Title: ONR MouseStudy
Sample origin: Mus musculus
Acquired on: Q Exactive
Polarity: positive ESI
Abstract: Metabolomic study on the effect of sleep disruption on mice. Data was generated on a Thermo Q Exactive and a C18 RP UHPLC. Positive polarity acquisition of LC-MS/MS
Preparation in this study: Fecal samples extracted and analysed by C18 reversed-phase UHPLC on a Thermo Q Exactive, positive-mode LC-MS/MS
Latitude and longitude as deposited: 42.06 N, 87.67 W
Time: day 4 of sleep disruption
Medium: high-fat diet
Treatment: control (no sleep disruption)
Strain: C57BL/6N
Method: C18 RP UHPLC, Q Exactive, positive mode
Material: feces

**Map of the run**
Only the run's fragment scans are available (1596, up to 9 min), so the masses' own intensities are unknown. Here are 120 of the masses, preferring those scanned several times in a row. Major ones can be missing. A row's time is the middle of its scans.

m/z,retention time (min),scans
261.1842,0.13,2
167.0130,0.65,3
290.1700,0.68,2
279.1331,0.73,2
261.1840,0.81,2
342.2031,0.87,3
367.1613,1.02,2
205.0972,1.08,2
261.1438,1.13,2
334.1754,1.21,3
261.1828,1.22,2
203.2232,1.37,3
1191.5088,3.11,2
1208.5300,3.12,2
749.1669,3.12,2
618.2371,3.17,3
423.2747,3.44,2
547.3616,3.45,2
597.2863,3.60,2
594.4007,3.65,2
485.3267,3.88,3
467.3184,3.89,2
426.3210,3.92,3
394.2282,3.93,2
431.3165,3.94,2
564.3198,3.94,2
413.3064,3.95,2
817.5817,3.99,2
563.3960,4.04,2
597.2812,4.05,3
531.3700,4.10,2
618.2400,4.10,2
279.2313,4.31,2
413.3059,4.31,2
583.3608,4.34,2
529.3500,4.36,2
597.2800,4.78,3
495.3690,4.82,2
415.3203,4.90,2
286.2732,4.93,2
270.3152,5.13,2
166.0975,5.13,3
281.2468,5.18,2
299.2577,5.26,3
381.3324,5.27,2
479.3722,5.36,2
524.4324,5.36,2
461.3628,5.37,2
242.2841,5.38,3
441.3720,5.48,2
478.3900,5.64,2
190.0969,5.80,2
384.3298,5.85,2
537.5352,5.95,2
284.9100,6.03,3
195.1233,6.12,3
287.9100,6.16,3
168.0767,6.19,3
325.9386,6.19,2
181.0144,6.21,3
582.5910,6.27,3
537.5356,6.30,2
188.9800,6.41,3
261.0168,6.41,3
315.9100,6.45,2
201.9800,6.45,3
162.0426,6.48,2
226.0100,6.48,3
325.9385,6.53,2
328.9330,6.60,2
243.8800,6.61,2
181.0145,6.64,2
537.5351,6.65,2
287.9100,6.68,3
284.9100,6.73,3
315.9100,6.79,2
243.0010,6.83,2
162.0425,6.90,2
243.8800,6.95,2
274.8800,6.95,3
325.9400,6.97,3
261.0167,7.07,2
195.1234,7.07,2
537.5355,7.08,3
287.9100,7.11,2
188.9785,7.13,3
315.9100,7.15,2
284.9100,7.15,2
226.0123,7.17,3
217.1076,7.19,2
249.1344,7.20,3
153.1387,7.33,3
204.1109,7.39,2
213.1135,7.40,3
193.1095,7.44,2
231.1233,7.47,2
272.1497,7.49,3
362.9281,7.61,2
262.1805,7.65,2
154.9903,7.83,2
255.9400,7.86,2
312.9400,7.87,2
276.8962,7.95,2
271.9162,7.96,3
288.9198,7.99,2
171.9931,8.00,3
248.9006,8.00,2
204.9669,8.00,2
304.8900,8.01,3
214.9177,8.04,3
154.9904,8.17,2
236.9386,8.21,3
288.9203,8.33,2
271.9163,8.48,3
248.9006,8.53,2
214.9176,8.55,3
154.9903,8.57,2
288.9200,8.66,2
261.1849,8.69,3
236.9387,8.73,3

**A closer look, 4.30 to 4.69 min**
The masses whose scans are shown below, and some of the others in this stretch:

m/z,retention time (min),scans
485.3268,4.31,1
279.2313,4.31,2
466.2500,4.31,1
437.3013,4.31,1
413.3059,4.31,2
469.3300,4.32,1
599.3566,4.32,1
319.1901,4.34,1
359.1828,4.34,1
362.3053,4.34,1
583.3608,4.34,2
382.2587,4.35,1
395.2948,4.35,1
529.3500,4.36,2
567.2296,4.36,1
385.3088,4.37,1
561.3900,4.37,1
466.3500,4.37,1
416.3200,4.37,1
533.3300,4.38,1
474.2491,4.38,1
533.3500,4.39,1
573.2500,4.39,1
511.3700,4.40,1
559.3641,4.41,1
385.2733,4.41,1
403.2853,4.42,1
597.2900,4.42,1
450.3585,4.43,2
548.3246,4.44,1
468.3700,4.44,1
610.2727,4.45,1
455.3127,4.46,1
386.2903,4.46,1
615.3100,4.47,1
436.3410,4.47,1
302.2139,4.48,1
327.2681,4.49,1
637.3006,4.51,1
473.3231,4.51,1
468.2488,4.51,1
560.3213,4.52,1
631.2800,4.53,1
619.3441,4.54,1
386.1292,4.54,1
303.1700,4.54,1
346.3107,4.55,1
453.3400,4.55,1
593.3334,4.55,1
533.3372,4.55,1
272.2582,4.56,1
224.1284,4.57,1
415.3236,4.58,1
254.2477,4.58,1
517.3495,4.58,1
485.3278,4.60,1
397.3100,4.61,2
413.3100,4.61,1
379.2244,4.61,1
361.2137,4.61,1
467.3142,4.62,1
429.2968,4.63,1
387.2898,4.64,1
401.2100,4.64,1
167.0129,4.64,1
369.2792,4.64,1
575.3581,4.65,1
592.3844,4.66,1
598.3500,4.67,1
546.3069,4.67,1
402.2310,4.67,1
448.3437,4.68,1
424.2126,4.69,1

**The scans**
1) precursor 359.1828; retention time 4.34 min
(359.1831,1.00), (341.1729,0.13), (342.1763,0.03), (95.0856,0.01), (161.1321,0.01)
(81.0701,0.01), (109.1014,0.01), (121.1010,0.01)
Likely formula C19H28O5 ([M+Na]+, ion C19H28NaO5+). Estimated probability 0.94.
Peak assignments: 359.1831: C19H28NaO5+ (precursor); 341.1729: C19H26NaO4+; 161.1321: C12H17+; 121.1010: C9H13+; 109.1014: C8H13+; 95.0856: C7H11+; 81.0701: C6H9+

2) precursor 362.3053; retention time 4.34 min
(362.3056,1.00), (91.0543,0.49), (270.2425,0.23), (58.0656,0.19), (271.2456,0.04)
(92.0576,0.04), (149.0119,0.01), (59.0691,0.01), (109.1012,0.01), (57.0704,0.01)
[M]+ of C23H40NO2; probably C[N+](C)(CCCCCCCCCCCCCC(=O)O)Cc1ccccc1 or a near isomer. Estimated probability 0.77.
Peak assignments: 362.3056: C23H40NO2+ (precursor); 270.2425: C16H32NO2+; 91.0543: C7H7+; 58.0656: C3H8N+

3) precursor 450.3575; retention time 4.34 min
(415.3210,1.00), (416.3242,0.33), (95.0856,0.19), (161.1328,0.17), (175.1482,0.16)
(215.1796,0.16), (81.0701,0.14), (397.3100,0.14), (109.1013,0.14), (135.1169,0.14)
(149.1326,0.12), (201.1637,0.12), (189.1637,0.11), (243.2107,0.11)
Likely formula C27H44O4 ([M+NH4]+, ion C27H48NO4+). Estimated probability 0.81.
Peak assignments: 415.3210: C27H43O3+; 397.3100: C27H41O2+; 243.2107: C18H27+; 215.1796: C16H23+; 201.1637: C15H21+; 189.1637: C14H21+; 175.1482: C13H19+; 161.1328: C12H17+; 149.1326: C11H17+; 135.1169: C10H15+; 109.1013: C8H13+; 95.0856: C7H11+; 81.0701: C6H9+

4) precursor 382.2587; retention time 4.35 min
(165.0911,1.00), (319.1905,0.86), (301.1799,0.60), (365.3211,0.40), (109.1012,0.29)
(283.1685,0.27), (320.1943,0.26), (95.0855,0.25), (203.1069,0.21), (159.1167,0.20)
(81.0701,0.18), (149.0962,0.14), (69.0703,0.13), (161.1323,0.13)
Likely formula C21H32O5 ([M+NH4]+, ion C21H36NO5+). Estimated probability 0.96.
Peak assignments: 319.1905: C19H27O4+; 301.1799: C19H25O3+; 283.1685: C19H23O2+; 203.1069: C13H15O2+; 165.0911: C10H13O2+; 161.1323: C12H17+; 159.1167: C12H15+; 149.0962: C10H13O+; 109.1012: C8H13+; 95.0855: C7H11+; 81.0701: C6H9+; 69.0703: C5H9+

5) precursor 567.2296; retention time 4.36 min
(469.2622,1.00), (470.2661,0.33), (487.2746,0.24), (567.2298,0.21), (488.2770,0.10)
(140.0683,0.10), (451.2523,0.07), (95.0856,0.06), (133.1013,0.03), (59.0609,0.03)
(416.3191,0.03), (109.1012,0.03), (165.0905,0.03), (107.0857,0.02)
Mass differences fit SO3 to 487.2746. Fragments with one fitting formula: 95.0856 C7H11+. Formula: undetermined. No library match.

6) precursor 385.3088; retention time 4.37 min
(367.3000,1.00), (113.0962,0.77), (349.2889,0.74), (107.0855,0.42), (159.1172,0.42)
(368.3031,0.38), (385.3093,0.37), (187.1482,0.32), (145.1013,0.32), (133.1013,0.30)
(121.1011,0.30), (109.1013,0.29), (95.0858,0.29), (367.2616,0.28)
Composition C26H41O2+; not identified further. Estimated probability 0.99.
Possible structures for C26H44O4 [M+H-2H2O]+ (probability): CCC(=O)CCC(C)C1CCC2C3C(O)CC4CC(O)CCC4(C)C3CC(O)C12C (42%); CCC(=O)CCC(C)C1CCC2C3CC(O)C4CC(O)CCC4(C)C3CC(O)C12C (5%); CC(=O)CCC(C)C1CCC2C3C(O)CC4(C)CC(O)CCC4(C)C3CC(O)C12C (4%); CCC(=O)CCC(C)C1CCC2C3CC(O)C4(O)CC(O)CCC4(C)C3CCC12C (in silico) (3%); none of these (46%)
Peak assignments: 385.3093: C26H41O2+ (precursor); 367.3000: C26H39O+; 349.2889: C26H37+; 187.1482: C14H19+; 159.1172: C12H15+; 145.1013: C11H13+; 133.1013: C10H13+; 121.1011: C9H13+; 113.0962: C7H13O+; 109.1013: C8H13+; 107.0855: C8H11+; 95.0858: C7H11+

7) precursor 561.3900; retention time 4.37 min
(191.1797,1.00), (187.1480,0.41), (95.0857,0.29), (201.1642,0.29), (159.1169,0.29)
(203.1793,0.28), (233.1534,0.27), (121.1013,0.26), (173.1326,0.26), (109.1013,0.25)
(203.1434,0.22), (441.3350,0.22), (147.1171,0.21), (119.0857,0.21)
Fragments with one fitting formula: 173.1326 C13H17+, 159.1169 C12H15+, 147.1171 C11H15+, 121.1013 C9H13+, 119.0857 C9H11+, 109.1013 C8H13+, 95.0857 C7H11+. Tentative formulas, best first: C30H58O7P+, score 0.35; C32H53N2O6+, score 0.26; C37H53O4+, score 0.08. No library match.

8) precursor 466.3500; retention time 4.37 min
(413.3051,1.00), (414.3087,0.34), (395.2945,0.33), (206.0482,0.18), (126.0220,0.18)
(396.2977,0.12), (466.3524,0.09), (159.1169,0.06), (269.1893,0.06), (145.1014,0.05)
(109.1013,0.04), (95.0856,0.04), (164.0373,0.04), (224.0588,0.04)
Likely formula C27H44O5 ([M+NH4]+, ion C27H48NO5+). Estimated probability 0.89. Likely class: Steroids and steroid derivatives.
Possible structures for C27H44O5 [M+NH4]+ (probability): 7beta,12alpha-Dihydroxy-3-oxo-5beta-cholestan-26-oic acid, CC(CCCC(C)C1CCC2C3C(O)CC4CC(=O)CCC4(C)C3CC(O)C12C)C(=O)O (15%); CC(CCC(O)C(C)C(=O)O)C1CCC2C3C(O)C=C4CC(O)CCC4(C)C3CCC12C (8%); C=CCC1C(O)C2C(CC(O)C3(C)C(C(C)CCC(=O)O)CCC23)C2(C)CCC(O)CC12 (7%); none of these (70%)
Peak assignments: 466.3524: C27H48NO5+ (precursor); 413.3051: C27H41O3+; 395.2945: C27H39O2+; 159.1169: C12H15+; 145.1014: C11H13+; 109.1013: C8H13+; 95.0856: C7H11+

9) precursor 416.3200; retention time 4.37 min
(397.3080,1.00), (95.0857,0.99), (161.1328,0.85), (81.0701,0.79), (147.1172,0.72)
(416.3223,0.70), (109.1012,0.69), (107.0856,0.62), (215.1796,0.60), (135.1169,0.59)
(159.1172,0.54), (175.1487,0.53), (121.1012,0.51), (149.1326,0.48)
Fragments with one fitting formula: 161.1328 C12H17+, 159.1172 C12H15+, 149.1326 C11H17+, 147.1172 C11H15+, 135.1169 C10H15+, 121.1012 C9H13+, 109.1012 C8H13+, 107.0856 C8H11+, 95.0857 C7H11+, 81.0701 C6H9+. Formula: undetermined. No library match.

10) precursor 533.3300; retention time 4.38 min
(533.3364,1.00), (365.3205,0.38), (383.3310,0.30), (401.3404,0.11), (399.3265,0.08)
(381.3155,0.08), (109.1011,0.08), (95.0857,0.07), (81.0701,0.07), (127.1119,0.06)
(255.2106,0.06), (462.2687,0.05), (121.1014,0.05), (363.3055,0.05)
Ion formula probably C27H50NO7S+. The selected precursor is its M+1 isotope peak.

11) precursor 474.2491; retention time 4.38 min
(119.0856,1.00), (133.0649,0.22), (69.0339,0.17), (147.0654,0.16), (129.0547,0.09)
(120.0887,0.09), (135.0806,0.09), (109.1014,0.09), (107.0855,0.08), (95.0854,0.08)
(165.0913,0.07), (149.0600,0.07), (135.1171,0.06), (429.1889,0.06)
Tentative formulas, best first: C26H36NO7+, score 0.51. Assuming C26H36NO7+: assigned ions: 429.1889 C24H29O7+, 165.0913 C10H13O2+, 149.0600 C9H9O2+, 147.0654 C6H11O4+, 135.1171 C10H15+, 135.0806 C9H11O+, 133.0649 C9H9O+, 129.0547 C6H9O3+, 119.0856 C9H11+, 109.1014 C8H13+, 107.0855 C8H11+, 95.0854 C7H11+, 69.0339 C4H5O+. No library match.

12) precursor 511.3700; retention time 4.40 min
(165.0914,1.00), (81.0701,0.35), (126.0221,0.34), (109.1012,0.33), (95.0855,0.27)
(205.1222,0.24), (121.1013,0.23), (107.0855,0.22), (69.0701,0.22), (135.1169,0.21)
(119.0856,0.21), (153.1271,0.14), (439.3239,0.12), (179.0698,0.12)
Fragments with one fitting formula: 135.1169 C10H15+, 121.1013 C9H13+, 119.0856 C9H11+, 109.1012 C8H13+, 107.0855 C8H11+, 95.0855 C7H11+, 81.0701 C6H9+, 69.0701 C5H9+. Formula: undetermined. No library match.

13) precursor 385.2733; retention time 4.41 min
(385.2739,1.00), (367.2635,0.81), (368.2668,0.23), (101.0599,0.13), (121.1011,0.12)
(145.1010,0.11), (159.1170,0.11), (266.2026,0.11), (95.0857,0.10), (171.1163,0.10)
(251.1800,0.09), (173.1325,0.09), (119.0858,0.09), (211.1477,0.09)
Level 3: related to the [M+H-2H2O]+ ion of cholic acid, CC(CCC(=O)O)C1CCC2C3C(O)CC4CC(O)CCC4(C)C3CC(O)C12C, with +C (+12.0000 Da). Ion formula C25H37O3+. The scaffold is a hypothesis.
Peak assignments: 385.2739: C25H37O3+ (precursor); 367.2635: C25H35O2+; 266.2026: C20H26+•; 251.1800: C19H23+; 211.1477: C16H19+; 173.1325: C13H17+; 171.1163: C13H15+; 159.1170: C12H15+; 145.1010: C11H13+; 121.1011: C9H13+; 119.0858: C9H11+

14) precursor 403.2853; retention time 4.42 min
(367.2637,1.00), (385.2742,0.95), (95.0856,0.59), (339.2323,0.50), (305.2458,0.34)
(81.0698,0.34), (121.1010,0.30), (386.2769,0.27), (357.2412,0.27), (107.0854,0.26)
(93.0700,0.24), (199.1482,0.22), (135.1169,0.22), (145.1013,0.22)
Composition C25H39O4+; not identified further. Estimated probability 1.00. Likely class: Steroids and steroid derivatives.
Peak assignments: 385.2742: C25H37O3+; 367.2637: C25H35O2+; 357.2412: C23H33O3+; 339.2323: C23H31O2+; 305.2458: C20H33O2+; 199.1482: C15H19+; 145.1013: C11H13+; 135.1169: C10H15+; 121.1010: C9H13+; 107.0854: C8H11+; 95.0856: C7H11+; 93.0700: C7H9+; 81.0698: C6H9+

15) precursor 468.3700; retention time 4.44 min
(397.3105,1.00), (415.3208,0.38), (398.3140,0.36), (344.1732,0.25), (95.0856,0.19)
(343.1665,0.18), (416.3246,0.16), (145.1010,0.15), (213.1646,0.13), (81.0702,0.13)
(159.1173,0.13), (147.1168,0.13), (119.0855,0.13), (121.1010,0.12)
[M+NH4]+ of C27H46O5: trihydroxycholestanoic acid, CC(CCCC(C)C1CCC2C3C(O)CC4CC(O)CCC4(C)C3CC(O)C12C)C(=O)O, or an isomer much like it. Estimated probability 0.95.
Possible structures for C27H46O5 [M+NH4]+ (probability): trihydroxycholestanoic acid, CC(CCCC(C)C1CCC2C3C(O)CC4CC(O)CCC4(C)C3CC(O)C12C)C(=O)O (38%); CC(CCCC(C)C1CC(O)C2C3C(O)CC4CC(O)CCC4(C)C3CCC12C)C(=O)O (3%); none of these (59%)
Peak assignments: 415.3208: C27H43O3+; 397.3105: C27H41O2+; 213.1646: C16H21+; 159.1173: C12H15+; 147.1168: C11H15+; 145.1010: C11H13+; 121.1010: C9H13+; 119.0855: C9H11+; 95.0856: C7H11+; 81.0702: C6H9+

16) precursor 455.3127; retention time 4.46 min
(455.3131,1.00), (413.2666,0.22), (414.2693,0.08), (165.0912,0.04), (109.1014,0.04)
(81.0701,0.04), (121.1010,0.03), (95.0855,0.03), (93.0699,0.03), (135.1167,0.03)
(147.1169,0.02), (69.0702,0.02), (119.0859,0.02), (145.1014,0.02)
Appears at about the same time as scan 3, and together they fit one molecule, C27H44O4, as [M+NH4]+ there and [M+Na]+ here. Without that clue: Composition C29H43O4+; not identified further. A better scan would help confirm this. Estimated probability 0.94.
Peak assignments: 455.3131: C29H43O4+ (precursor); 413.2666: C26H37O4+; 165.0912: C10H13O2+; 147.1169: C11H15+; 145.1014: C11H13+; 135.1167: C10H15+; 121.1010: C9H13+; 119.0859: C9H11+; 109.1014: C8H13+; 95.0855: C7H11+; 93.0699: C7H9+; 81.0701: C6H9+; 69.0702: C5H9+

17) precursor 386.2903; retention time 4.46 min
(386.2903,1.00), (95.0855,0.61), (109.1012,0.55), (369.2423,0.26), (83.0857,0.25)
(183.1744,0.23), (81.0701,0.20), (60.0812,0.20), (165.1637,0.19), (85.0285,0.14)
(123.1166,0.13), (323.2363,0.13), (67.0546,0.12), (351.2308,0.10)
Ion formula probably C21H40NO5+. Estimated probability 0.76.
Peak assignments: 386.2903: C21H40NO5+ (precursor); 183.1744: C12H23O+; 165.1637: C12H21+; 123.1166: C9H15+; 109.1012: C8H13+; 95.0855: C7H11+; 85.0285: C4H5O2+; 83.0857: C6H11+; 81.0701: C6H9+; 67.0546: C5H7+; 60.0812: C3H10N+

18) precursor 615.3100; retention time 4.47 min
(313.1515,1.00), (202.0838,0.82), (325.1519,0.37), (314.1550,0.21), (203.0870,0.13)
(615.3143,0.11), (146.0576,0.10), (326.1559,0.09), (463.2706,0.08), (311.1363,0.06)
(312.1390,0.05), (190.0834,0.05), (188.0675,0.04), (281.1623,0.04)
Likely Urobilinogen, CCC1=C(C)C(Cc2[nH]c(Cc3[nH]c(CC4NC(=O)C(C)=C4CC)c(C)c3CCC(=O)O)c(CCC(=O)O)c2C)NC1=O (C33H44N4O6, [M+Na]+). Estimated probability 0.72.
Possible structures for C33H44N4O6 [M+Na]+ (probability): Urobilinogen, CCC1=C(C)C(Cc2[nH]c(Cc3[nH]c(CC4NC(=O)C(C)=C4CC)c(C)c3CCC(=O)O)c(CCC(=O)O)c2C)NC1=O (72%); CCC1=C(C)C(Cc2[nH]c(Cc3[nH]c(CC4NC(=O)C(CC)=C4C)c(C)c3CCC(=O)O)c(CCC(=O)O)c2C)NC1=O (8%); none of these (20%)
Peak assignments: 615.3143: C33H44N4NaO6+ (precursor); 312.1390: C22H18NO+; 146.0576: C7H9NNaO+

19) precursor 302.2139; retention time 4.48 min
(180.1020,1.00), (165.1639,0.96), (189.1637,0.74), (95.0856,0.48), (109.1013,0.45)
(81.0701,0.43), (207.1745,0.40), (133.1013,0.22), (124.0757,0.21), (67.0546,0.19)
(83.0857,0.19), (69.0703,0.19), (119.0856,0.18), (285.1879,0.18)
Ion formula probably C16H32NO2S+. A better scan would help confirm this. Estimated probability 0.76.
Peak assignments: 285.1879: C16H29O2S+; 207.1745: C14H23O+; 189.1637: C14H21+; 165.1639: C12H21+; 133.1013: C10H13+; 124.0757: C7H10NO+; 119.0856: C9H11+; 109.1013: C8H13+; 95.0856: C7H11+; 83.0857: C6H11+; 81.0701: C6H9+; 69.0703: C5H9+; 67.0546: C5H7+

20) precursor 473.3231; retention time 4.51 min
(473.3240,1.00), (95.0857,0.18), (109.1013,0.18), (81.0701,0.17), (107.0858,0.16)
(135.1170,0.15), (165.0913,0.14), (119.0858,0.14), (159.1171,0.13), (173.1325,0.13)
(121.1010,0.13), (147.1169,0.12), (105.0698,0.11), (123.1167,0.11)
Appears at about the same time as scan 15, and the two masses fit one molecule, C27H46O5, as [M+NH4]+ there and [M+Na]+ here. Without that clue: Ion formula probably C29H45O5+. A better scan would help confirm this. Estimated probability 0.88.
Possible structures for C29H44O5 [M+H]+ (probability): COc1cc(C)c(OC)c(CC=C(C)CC(O)C=C(C)CCCC(C)C(=O)CC2OC2(C)C)c1 (4%); COc1cc(C)c(OC)c(CC=C(C)CC(=O)C=C(C)CCCC(C)C(=O)CCC(C)(C)O)c1 (4%); COc1cc(C)c(OC)c(CC=C(C)CC(O)C=C(C)CCC=C(C)C2CC(O)C(C)(C)O2)c1 (3%); COc1cc(C)c(OC)c(CC=C(C)CC(=O)CC2(C)CCCC2(C)C(=O)CCC(C)(C)O)c1 (3%); none of these (86%)
Peak assignments: 473.3240: C29H45O5+ (precursor); 173.1325: C13H17+; 165.0913: C10H13O2+; 159.1171: C12H15+; 147.1169: C11H15+; 135.1170: C10H15+; 123.1167: C9H15+; 121.1010: C9H13+; 119.0858: C9H11+; 109.1013: C8H13+; 107.0858: C8H11+; 105.0698: C8H9+; 95.0857: C7H11+; 81.0701: C6H9+

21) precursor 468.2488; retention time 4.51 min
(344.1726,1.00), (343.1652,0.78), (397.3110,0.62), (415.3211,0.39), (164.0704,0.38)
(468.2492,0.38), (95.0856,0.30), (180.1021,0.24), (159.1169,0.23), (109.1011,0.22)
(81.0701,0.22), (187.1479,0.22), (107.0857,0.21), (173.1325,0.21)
Fragments with one fitting formula: 173.1325 C13H17+, 159.1169 C12H15+, 109.1011 C8H13+, 107.0857 C8H11+, 95.0856 C7H11+, 81.0701 C6H9+. Formula: undetermined. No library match.

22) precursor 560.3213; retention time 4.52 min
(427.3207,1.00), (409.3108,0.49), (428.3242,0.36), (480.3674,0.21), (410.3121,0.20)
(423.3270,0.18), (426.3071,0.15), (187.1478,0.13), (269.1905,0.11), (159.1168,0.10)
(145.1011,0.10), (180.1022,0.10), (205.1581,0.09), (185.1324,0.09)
Composition C28H50NO8S+; not identified further. Estimated probability 0.94.
Peak assignments: 480.3674: C28H50NO5+; 426.3071: C20H44NO8+; 423.3270: C26H47O2S+; 409.3108: C25H45O2S+; 269.1905: C19H25O+; 205.1581: C14H21O+; 187.1478: C14H19+; 185.1324: C14H17+; 180.1022: C10H14NO2+; 159.1168: C12H15+; 145.1011: C11H13+

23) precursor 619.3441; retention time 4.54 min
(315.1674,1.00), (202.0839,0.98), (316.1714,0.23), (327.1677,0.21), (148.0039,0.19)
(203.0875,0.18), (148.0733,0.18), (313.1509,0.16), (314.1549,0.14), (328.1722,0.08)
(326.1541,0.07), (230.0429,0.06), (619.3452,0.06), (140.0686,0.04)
Likely Stercobilinogen, CCC1C(=O)NC(Cc2[nH]c(Cc3[nH]c(CC4NC(=O)C(C)C4CC)c(C)c3CCC(=O)O)c(CCC(=O)O)c2C)C1C (C33H48N4O6, [M+Na]+). Estimated probability 0.75.
Possible structures for C33H48N4O6 [M+Na]+ (probability): Stercobilinogen, CCC1C(=O)NC(Cc2[nH]c(Cc3[nH]c(CC4NC(=O)C(C)C4CC)c(C)c3CCC(=O)O)c(CCC(=O)O)c2C)C1C (75%); none of these (25%)
Peak assignments: 619.3452: C33H48N4NaO6+ (precursor); 314.1549: C22H20NO+; 230.0429: C10H9NNaO4+; 202.0839: C10H13NNaO2+; 148.0733: C7H11NNaO+; 140.0686: C5H11NNaO2+

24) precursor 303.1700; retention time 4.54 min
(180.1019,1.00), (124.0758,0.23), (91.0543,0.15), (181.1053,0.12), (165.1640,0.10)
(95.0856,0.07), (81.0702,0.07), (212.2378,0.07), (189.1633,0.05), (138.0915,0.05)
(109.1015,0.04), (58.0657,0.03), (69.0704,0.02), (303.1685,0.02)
Ion formula probably C17H23N2O3+. Estimated probability 0.53.
Peak assignments: 303.1685: C17H23N2O3+ (precursor); 189.1633: C14H21+; 180.1019: C10H14NO2+; 138.0915: C8H12NO+; 124.0758: C7H10NO+; 109.1015: C8H13+; 95.0856: C7H11+; 91.0543: C7H7+; 81.0702: C6H9+

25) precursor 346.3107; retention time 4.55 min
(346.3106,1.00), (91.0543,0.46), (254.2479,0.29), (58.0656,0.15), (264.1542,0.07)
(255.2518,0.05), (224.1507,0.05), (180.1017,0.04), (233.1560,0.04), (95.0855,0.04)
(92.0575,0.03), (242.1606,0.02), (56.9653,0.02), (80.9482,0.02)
[M]+ of C23H40NO; probably CC(=O)CCCCCCCCCCCC[N+](C)(C)Cc1ccccc1 or a near isomer. Estimated probability 0.75. Likely class: Benzene and substituted derivatives.
Peak assignments: 346.3106: C23H40NO+ (precursor); 254.2479: C16H32NO+; 95.0855: C7H11+; 91.0543: C7H7+; 58.0656: C3H8N+

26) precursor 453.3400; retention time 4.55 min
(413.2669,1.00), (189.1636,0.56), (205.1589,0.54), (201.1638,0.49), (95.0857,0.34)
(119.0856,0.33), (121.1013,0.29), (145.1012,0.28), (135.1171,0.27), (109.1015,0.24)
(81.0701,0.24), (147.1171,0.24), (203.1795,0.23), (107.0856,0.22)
Composition C30H45O3+; not identified further. Estimated probability 1.00. Likely class: Prenol lipids.
Peak assignments: 205.1589: C14H21O+; 203.1795: C15H23+; 201.1638: C15H21+; 189.1636: C14H21+; 147.1171: C11H15+; 145.1012: C11H13+; 135.1171: C10H15+; 121.1013: C9H13+; 119.0856: C9H11+; 109.1015: C8H13+; 107.0856: C8H11+; 95.0857: C7H11+; 81.0701: C6H9+

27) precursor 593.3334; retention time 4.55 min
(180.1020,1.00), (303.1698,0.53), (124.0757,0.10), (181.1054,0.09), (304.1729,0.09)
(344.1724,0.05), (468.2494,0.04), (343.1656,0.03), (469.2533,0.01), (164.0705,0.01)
[M+H]+ of C33H44N4O6; best candidate, uncertain: Urobilinogen, CCC1=C(C)C(Cc2[nH]c(Cc3[nH]c(CC4NC(=O)C(C)=C4CC)c(C)c3CCC(=O)O)c(CCC(=O)O)c2C)NC1=O. Estimated probability 0.65.
Possible structures for C33H44N4O6 [M+H]+ (probability): Urobilinogen, CCC1=C(C)C(Cc2[nH]c(Cc3[nH]c(CC4NC(=O)C(C)=C4CC)c(C)c3CCC(=O)O)c(CCC(=O)O)c2C)NC1=O (65%); CCC1=C(C)C(Cc2[nH]c(Cc3[nH]c(CC4NC(=O)C(CC)=C4C)c(C)c3CCC(=O)O)c(CCC(=O)O)c2C)NC1=O (6%); none of these (29%)
Peak assignments: 468.2494: C26H34N3O5+; 303.1698: C17H23N2O3+; 180.1020: C10H14NO2+; 124.0757: C7H10NO+

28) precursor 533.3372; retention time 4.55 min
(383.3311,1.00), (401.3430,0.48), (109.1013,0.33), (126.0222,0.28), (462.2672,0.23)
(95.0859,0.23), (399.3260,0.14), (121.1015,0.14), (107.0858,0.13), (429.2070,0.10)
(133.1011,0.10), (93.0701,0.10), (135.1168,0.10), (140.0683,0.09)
Fragments with one fitting formula: 135.1168 C10H15+, 133.1011 C10H13+, 121.1015 C9H13+, 109.1013 C8H13+, 107.0858 C8H11+, 95.0859 C7H11+, 93.0701 C7H9+. Tentative formulas, best first: C33H45N2O4+, score 0.17. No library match.

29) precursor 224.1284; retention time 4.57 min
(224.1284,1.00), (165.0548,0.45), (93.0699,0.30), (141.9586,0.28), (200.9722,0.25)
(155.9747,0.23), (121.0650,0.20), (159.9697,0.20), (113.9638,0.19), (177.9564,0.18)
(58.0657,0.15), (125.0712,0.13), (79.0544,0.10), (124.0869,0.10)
Ion formula probably C12H18NO3+.

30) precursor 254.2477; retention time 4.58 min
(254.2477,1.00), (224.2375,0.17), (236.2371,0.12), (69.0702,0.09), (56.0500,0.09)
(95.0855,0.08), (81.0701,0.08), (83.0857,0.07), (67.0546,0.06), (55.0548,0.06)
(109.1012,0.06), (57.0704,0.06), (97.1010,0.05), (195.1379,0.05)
Composition C16H32NO+; not identified further. Estimated probability 1.00.
Peak assignments: 254.2477: C16H32NO+ (precursor); 236.2371: C16H30N+; 224.2375: C15H30N+; 109.1012: C8H13+; 97.1010: C7H13+; 95.0855: C7H11+; 83.0857: C6H11+; 81.0701: C6H9+; 69.0702: C5H9+; 67.0546: C5H7+; 57.0704: C4H9+; 56.0500: C3H6N+; 55.0548: C4H7+

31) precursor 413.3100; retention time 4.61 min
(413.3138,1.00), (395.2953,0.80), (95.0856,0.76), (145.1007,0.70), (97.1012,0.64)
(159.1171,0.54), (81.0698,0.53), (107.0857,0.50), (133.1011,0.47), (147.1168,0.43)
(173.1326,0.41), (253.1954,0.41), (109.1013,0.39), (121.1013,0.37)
Fragments with one fitting formula: 173.1326 C13H17+, 159.1171 C12H15+, 147.1168 C11H15+, 145.1007 C11H13+, 133.1011 C10H13+, 121.1013 C9H13+, 109.1013 C8H13+, 107.0857 C8H11+, 97.1012 C7H13+, 95.0856 C7H11+, 81.0698 C6H9+. Formula: undetermined. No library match.

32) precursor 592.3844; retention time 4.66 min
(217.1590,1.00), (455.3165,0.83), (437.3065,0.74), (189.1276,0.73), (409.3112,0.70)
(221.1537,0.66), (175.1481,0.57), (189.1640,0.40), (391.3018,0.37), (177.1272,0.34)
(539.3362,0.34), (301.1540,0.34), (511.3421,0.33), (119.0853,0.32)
Composition C33H54NO8+; not identified further. Estimated probability 0.95.
Peak assignments: 539.3362: C33H47O6+; 511.3421: C32H47O5+; 455.3165: C29H43O4+; 409.3112: C28H41O2+; 301.1540: C14H23NO6+•; 221.1537: C14H21O2+; 217.1590: C15H21O+; 189.1640: C14H21+; 189.1276: C13H17O+; 177.1272: C12H17O+; 175.1481: C13H19+; 119.0853: C9H11+

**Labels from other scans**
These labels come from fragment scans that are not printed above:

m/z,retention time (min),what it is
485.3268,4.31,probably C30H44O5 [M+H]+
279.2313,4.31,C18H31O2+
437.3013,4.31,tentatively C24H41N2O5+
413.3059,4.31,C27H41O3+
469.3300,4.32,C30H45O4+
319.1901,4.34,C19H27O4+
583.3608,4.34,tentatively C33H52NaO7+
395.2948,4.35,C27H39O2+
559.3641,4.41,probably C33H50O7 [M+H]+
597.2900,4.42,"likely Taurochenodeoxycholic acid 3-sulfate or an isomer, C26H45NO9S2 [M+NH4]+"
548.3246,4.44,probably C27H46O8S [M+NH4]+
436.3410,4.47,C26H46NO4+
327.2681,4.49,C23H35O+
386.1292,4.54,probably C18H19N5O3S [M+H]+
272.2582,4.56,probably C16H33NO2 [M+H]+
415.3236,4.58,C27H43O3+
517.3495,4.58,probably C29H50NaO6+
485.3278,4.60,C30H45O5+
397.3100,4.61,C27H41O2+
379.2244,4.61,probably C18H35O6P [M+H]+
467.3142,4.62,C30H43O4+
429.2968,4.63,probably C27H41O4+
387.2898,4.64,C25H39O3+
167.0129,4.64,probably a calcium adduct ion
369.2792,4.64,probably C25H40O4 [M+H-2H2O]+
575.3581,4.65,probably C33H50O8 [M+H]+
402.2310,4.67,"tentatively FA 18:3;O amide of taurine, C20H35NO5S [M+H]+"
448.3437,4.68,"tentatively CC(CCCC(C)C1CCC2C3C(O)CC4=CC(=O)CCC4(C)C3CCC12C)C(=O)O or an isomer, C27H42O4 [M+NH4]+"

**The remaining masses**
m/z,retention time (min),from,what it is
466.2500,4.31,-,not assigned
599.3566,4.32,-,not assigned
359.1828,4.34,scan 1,probably C19H28O5 [M+Na]+
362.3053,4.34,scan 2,"likely C[N+](C)(CCCCCCCCCCCCCC(=O)O)Cc1ccccc1 or an isomer, C23H40NO2 [M]+"
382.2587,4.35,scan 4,probably C21H32O5 [M+NH4]+
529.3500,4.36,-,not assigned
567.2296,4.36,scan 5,not assigned
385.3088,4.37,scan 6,C26H41O2+
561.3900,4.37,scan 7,not assigned
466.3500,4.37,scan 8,probably C27H44O5 [M+NH4]+
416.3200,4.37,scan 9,not assigned
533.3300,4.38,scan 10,perhaps an isotope peak of C27H50NO7S+
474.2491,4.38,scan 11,not assigned
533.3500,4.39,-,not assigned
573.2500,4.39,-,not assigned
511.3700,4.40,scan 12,not assigned
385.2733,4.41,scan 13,C25H37O3+
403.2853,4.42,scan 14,C25H39O4+
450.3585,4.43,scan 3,probably C27H44O4 [M+NH4]+
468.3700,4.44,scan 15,"trihydroxycholestanoic acid or an isomer, C27H46O5 [M+NH4]+"
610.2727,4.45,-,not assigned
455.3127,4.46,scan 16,probably C29H43O4+
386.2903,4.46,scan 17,tentatively C21H40NO5+
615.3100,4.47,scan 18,"likely Urobilinogen, C33H44N4O6 [M+Na]+"
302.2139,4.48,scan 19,tentatively C16H32NO2S+
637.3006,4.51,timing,probably [M+2Na-H]+ of the molecule that gives 593.3334 (tentatively Urobilinogen)
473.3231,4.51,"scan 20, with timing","tentatively C29H45O5+, though it may just be [M+Na]+ of the molecule that gives 468.3700 (trihydroxycholestanoic acid or an isomer)"
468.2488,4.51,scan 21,not assigned
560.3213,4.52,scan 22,C28H50NO8S+
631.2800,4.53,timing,probably [M+K]+ of the molecule that gives 615.3100 (likely Urobilinogen)
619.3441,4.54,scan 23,"likely Stercobilinogen, C33H48N4O6 [M+Na]+"
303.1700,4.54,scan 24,tentatively C17H23N2O3+
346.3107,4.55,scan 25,"likely CC(=O)CCCCCCCCCCCC[N+](C)(C)Cc1ccccc1 or an isomer, C23H40NO [M]+, usually a lab contaminant"
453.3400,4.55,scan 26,C30H45O3+
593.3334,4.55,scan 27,"tentatively Urobilinogen, C33H44N4O6 [M+H]+"
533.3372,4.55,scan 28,not assigned
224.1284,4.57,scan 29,tentatively C12H18NO3+
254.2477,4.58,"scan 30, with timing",probably [M+H-H2O]+ of the molecule that gives 272.2582 (C16H33NO2)
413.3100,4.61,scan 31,not assigned
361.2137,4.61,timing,probably [M+H-H2O]+ of the molecule that gives 379.2244 (C18H35O6P)
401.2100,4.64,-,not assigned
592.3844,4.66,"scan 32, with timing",probably [M+NH4]+ of the molecule that gives 575.3581 (C33H50O8)
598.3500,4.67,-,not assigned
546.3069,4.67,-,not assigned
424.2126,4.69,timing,probably [M+Na]+ of the molecule that gives 402.2310 (tentatively FA 18:3;O amide of taurine)

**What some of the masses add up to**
- At 4.47 min, 2 masses probably come from one molecule, likely Urobilinogen (C33H44N4O6): 615.3100 [M+Na]+ and 631.2800 [M+K]+.
- At 4.55 min, 2 masses probably come from one molecule, tentatively Urobilinogen (C33H44N4O6): 593.3334 [M+H]+ and 637.3006 [M+2Na-H]+.
- At 4.56 min, 2 masses probably come from one molecule, C16H33NO2: 272.2582 [M+H]+ and 254.2477 [M+H-H2O]+.
- At 4.61 min, 2 masses probably come from one molecule, C18H35O6P: 379.2244 [M+H]+ and 361.2137 [M+H-H2O]+.
- At 4.65 min, 2 masses probably come from one molecule, C33H50O8: 575.3581 [M+H]+ and 592.3844 [M+NH4]+.
- At 4.67 min, 2 masses probably come from one molecule, tentatively FA 18:3;O amide of taurine (C20H35NO5S): 402.2310 [M+H]+ and 424.2126 [M+Na]+.